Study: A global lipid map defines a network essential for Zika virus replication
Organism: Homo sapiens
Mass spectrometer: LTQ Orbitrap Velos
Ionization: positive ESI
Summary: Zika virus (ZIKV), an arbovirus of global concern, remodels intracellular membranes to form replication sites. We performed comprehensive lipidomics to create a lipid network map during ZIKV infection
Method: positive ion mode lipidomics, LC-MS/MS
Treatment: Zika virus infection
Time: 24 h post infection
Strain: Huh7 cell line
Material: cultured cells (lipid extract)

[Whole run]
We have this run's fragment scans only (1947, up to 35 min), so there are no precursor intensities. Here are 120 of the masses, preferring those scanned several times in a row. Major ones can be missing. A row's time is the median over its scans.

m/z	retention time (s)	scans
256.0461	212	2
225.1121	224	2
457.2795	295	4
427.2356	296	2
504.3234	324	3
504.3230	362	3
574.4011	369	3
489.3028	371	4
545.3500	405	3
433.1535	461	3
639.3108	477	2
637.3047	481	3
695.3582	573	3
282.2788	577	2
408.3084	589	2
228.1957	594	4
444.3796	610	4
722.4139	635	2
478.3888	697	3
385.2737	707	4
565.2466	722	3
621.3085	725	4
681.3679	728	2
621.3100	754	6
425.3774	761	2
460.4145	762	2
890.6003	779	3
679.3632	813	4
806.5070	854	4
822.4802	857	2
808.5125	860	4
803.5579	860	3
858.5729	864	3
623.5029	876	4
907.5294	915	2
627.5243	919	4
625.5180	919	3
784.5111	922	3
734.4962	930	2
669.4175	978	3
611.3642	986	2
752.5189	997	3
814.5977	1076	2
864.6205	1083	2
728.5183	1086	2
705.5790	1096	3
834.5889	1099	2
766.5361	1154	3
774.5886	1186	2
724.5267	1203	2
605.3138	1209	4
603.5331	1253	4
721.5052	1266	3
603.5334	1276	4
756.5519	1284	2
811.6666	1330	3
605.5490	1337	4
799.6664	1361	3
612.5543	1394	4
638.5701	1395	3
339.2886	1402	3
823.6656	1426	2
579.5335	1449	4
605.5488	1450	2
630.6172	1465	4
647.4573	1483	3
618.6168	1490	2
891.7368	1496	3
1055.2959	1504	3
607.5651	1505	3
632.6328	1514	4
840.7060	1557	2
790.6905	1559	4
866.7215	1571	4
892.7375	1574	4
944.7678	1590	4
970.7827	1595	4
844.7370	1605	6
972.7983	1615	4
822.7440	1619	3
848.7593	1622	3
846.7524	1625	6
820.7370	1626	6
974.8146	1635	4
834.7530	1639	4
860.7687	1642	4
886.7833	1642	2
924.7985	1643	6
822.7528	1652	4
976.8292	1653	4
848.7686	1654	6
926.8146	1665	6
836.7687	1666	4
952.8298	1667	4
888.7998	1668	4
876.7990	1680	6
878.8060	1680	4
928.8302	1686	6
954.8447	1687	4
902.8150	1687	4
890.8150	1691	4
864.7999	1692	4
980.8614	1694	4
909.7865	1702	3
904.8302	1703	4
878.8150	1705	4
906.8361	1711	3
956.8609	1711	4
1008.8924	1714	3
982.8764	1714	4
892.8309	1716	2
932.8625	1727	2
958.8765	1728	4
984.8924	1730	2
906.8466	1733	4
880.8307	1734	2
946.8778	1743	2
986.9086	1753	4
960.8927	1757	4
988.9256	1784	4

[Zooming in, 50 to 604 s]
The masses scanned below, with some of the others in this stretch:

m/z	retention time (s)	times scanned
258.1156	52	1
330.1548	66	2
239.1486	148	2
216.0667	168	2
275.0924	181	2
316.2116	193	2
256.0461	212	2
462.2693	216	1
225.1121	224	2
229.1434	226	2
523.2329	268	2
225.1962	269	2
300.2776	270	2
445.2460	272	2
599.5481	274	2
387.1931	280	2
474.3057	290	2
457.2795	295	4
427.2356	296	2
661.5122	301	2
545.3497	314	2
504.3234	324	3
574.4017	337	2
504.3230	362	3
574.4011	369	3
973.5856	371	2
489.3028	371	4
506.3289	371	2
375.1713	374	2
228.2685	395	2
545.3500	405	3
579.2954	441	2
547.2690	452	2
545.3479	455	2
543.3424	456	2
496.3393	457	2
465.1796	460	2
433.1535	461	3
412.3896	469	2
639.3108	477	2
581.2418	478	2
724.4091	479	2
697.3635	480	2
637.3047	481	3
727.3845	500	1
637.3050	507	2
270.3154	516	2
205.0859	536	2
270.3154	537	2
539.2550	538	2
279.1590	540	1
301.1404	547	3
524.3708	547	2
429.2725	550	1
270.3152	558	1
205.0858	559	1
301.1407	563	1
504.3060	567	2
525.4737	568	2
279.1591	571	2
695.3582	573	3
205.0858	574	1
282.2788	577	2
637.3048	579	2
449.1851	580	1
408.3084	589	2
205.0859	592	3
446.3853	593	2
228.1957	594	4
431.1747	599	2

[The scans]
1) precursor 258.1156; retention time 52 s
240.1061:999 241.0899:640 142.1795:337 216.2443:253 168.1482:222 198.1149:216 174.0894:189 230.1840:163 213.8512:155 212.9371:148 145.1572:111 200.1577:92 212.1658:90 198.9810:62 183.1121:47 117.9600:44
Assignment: Losses from the precursor: NH3 to 241.0899, H2O to 240.1061.

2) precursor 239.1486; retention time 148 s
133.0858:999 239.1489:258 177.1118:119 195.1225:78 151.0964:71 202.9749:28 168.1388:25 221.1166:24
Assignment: C10H22O6, seen as [M+H]+; assigned to pentaethylene glycol, OCCOCCOCCOCCOCCO. (p = 0.93). Likely class: Organooxygen compounds.
Structure candidates for C10H22O6 [M+H]+, most likely first:
  pentaethylene glycol, OCCOCCOCCOCCOCCO 0.93
  none of these 0.07

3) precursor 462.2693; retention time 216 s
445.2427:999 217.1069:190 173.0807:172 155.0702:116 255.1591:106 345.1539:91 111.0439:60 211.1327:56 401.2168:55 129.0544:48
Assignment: Losses from the precursor: NH3 to 445.2427. Ion C22H40NO9+, likely [M+NH4]+ of C22H36O9; structure open. (p = 0.82)

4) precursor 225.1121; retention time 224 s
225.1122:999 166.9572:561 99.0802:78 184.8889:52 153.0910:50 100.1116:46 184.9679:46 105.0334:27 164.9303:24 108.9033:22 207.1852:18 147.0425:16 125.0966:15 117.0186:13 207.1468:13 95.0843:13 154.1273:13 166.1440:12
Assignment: Small ions: 153.0910 C9H13O2+, 99.0802 C6H11O+.

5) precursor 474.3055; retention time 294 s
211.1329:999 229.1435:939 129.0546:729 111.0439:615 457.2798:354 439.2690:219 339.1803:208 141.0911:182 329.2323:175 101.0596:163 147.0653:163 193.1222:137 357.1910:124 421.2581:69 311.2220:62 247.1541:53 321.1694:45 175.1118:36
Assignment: Ion formula C24H44NO8+; adduct and structure open. (p = 0.97)

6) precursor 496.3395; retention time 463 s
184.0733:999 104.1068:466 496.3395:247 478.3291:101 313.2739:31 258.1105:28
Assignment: Level 3: LPC 16:0 | C24H50NO7P | [M+H]+.

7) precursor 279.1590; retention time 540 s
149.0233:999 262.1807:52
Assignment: Ion C16H23O4+, likely [M+H]+ of C16H22O4; structure open. (p = 0.72).
Structure candidates for C16H22O4 [M+H]+, most likely first:
  Dibutyl phthalate, CCCCOC(=O)c1ccccc1C(=O)OCCCC 0.27
  Diisobutyl phthalate, CC(C)COC(=O)c1ccccc1C(=O)OCC(C)C 0.05
  Octyl hydrogen phthalate, CCCCCCCCOC(=O)c1ccccc1C(=O)O 0.04
  none of these 0.64

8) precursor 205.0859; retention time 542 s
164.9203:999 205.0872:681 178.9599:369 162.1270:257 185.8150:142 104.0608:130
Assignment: Likely inorganic or metal-containing ion. A better scan would help confirm this. (p = 0.78)

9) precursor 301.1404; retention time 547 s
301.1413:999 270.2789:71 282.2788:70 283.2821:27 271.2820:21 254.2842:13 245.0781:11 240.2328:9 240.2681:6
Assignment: Losses from the precursor: C4H8 to 245.0781. Ion formula C16H22NaO4+; adduct and structure open. A better scan would help confirm this.

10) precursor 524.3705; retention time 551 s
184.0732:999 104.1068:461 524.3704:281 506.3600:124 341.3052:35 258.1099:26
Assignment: Level 3: LPC 18:0 | C26H54NO7P | [M+H]+.

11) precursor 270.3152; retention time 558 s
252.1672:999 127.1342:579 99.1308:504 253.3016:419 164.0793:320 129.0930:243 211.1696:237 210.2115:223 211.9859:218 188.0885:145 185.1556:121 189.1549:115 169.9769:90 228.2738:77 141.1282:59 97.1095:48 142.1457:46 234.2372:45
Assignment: Ion formula probably C18H40N+. Some main peaks are unassigned, so the spectrum may be mixed.

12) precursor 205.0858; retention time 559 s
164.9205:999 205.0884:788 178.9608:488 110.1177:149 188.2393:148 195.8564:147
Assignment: Likely inorganic or metal-containing ion. A better scan would help confirm this. (p = 0.78)

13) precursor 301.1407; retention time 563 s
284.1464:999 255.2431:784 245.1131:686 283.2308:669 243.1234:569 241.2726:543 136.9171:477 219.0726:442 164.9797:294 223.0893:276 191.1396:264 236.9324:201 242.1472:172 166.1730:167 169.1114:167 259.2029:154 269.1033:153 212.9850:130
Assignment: Ion formula C16H22NaO4+; adduct and structure open. This ion alone may not settle the call.

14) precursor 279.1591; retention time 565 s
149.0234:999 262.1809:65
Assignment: Ion C16H23O4+, likely [M+H]+ of C16H22O4; structure open. (p = 0.98)

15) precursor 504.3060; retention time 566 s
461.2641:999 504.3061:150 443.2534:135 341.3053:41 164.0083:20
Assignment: Lipid LPE 18:0 (C23H48NO7P, [M+Na]+), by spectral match.

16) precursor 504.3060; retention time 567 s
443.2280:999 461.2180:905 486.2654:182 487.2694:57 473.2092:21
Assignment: Ion formula C23H48NNaO7P+; adduct and structure open. A better scan would help confirm this. Some main peaks are unassigned, so the spectrum may be mixed.

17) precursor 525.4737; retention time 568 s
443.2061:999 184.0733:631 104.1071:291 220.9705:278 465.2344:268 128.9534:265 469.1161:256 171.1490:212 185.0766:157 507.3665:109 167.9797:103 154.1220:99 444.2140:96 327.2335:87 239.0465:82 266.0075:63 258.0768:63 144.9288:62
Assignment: Small ions: 171.1490 C9H19N2O+, 104.1071 C5H14NO+. Commonly read as 104.1071 (choline), though other structures fit.

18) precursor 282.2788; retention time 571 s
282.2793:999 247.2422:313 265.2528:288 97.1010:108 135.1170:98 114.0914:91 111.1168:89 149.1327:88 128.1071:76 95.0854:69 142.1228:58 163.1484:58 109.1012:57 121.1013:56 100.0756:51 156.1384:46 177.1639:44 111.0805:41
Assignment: Losses from the precursor: NH3 to 265.2528, H2O + NH3 to 247.2422. A weak lead: FA 18:1 amide, C18H35NO, [M+H]+. (p = 0.50)

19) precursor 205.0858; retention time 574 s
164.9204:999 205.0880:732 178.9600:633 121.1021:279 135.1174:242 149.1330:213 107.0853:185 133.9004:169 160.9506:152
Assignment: Likely inorganic or metal-containing ion. A better scan would help confirm this. (p = 0.78)

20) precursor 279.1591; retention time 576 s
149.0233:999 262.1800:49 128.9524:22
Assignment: Ion C16H23O4+, likely [M+H]+ of C16H22O4; structure open. (p = 0.98)

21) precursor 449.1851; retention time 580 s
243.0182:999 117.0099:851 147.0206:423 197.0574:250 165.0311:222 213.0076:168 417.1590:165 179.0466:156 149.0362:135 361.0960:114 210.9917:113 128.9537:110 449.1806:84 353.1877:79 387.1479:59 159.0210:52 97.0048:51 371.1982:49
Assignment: Losses from the precursor: CH4O to 417.1590. Ion formula probably C20H35O7P2+. (p = 0.58)

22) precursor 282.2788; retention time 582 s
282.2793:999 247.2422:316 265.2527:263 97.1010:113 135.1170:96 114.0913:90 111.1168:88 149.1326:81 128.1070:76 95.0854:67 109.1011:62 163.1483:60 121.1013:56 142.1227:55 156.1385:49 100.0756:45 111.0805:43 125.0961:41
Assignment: Losses from the precursor: NH3 to 265.2527, H2O + NH3 to 247.2422. A weak lead: FA 18:1 amide, C18H35NO, [M+H]+. (p = 0.50)

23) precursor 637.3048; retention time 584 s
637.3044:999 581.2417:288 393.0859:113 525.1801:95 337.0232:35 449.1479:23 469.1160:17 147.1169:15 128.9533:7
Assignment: Losses from the precursor: C4H8 to 581.2417. Small ions: 147.1169 C11H15+.

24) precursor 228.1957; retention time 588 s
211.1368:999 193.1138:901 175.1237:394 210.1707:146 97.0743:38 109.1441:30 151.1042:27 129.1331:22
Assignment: Ion formula C13H26NO2+; adduct and structure open. A better scan would help confirm this. Some main peaks are unassigned, so the spectrum may be mixed.

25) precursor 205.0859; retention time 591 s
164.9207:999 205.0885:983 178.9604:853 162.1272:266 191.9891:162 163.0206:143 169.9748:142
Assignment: Likely inorganic or metal-containing ion. (p = 0.80)

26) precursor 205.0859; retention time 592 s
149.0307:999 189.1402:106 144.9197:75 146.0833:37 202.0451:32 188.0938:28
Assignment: Likely inorganic or metal-containing ion. A better scan would help confirm this. (p = 0.78)

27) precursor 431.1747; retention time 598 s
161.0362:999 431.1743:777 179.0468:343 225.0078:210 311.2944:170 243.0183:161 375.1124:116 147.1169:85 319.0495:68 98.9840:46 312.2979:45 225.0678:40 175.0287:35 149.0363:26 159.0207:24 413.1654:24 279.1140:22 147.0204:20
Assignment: Losses from the precursor: C4H8 to 375.1124. Ion formula probably C20H33O6P2+. (p = 0.52).
Structure candidates for C20H32O6P2 [M+H]+, most likely first:
  COP1OCC2(CO1)COP(Oc1ccc(C(C)(C)C)cc1C(C)(C)C)OC2 (in silico) 0.18
  none of these 0.82

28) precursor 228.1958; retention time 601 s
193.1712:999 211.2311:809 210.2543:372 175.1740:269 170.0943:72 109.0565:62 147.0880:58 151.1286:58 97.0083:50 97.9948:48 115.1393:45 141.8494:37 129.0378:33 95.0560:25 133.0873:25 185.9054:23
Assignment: Ion formula probably C13H26NO2+. A better scan would help confirm this. Some main peaks are unassigned, so the spectrum may be mixed.

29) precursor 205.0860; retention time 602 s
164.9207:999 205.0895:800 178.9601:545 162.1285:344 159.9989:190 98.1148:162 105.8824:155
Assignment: Likely inorganic or metal-containing ion. A better scan would help confirm this. (p = 0.78)

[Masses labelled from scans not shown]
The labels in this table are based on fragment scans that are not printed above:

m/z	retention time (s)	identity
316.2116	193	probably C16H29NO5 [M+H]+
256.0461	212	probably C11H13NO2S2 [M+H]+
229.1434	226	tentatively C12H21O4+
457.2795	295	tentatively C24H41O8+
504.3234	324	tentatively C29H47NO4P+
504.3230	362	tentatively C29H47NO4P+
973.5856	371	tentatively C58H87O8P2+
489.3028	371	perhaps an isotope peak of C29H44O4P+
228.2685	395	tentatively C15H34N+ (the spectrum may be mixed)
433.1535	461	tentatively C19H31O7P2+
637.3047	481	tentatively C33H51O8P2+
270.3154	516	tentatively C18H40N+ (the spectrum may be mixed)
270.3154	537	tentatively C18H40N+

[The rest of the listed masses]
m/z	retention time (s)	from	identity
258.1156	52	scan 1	unknown
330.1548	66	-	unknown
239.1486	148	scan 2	pentaethylene glycol, C10H22O6 [M+H]+, usually a lab contaminant
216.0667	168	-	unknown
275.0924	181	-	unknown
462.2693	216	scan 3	probably C22H36O9 [M+NH4]+
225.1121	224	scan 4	unknown
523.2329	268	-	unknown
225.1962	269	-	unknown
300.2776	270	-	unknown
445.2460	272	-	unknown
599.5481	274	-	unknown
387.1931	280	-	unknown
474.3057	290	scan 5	C24H44NO8+
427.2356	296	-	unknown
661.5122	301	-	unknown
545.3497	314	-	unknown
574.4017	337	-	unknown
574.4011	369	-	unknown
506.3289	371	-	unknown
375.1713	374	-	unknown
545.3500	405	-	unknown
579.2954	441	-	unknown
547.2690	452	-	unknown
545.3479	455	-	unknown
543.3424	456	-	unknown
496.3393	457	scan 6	LPC 16:0, C24H50NO7P [M+H]+
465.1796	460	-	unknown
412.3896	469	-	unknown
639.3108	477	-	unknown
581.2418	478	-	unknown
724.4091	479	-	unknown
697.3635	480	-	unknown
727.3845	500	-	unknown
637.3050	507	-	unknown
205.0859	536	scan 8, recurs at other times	probably an inorganic or metal-containing ion (perhaps background, or a peak's tail)
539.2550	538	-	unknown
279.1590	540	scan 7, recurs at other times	probably C16H22O4 [M+H]+ (perhaps background, or a peak's tail)
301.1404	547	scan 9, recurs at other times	probably C16H22NaO4+ (perhaps background, or a peak's tail)
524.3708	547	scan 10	LPC 18:0, C26H54NO7P [M+H]+
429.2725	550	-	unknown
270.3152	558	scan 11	tentatively C18H40N+ (the spectrum may be mixed)
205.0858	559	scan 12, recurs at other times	probably an inorganic or metal-containing ion (perhaps background, or a peak's tail)
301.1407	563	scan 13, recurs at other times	probably C16H22NaO4+ (perhaps background, or a peak's tail)
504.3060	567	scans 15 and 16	putatively LPE 18:0, C23H48NO7P [M+Na]+
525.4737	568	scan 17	unknown
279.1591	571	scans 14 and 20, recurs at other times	probably C16H22O4 [M+H]+ (perhaps background, or a peak's tail)
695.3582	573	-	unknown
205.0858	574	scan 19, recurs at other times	probably an inorganic or metal-containing ion (perhaps background, or a peak's tail)
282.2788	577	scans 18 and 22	tentatively FA 18:1 amide, C18H35NO [M+H]+, usually a lab contaminant
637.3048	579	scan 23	unknown
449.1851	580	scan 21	tentatively C20H35O7P2+
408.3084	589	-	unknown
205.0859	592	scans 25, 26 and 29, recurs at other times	probably an inorganic or metal-containing ion (perhaps background, or a peak's tail)
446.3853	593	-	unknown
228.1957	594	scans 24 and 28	probably C13H26NO2+ (the spectrum may be mixed)
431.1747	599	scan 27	tentatively C20H33O6P2+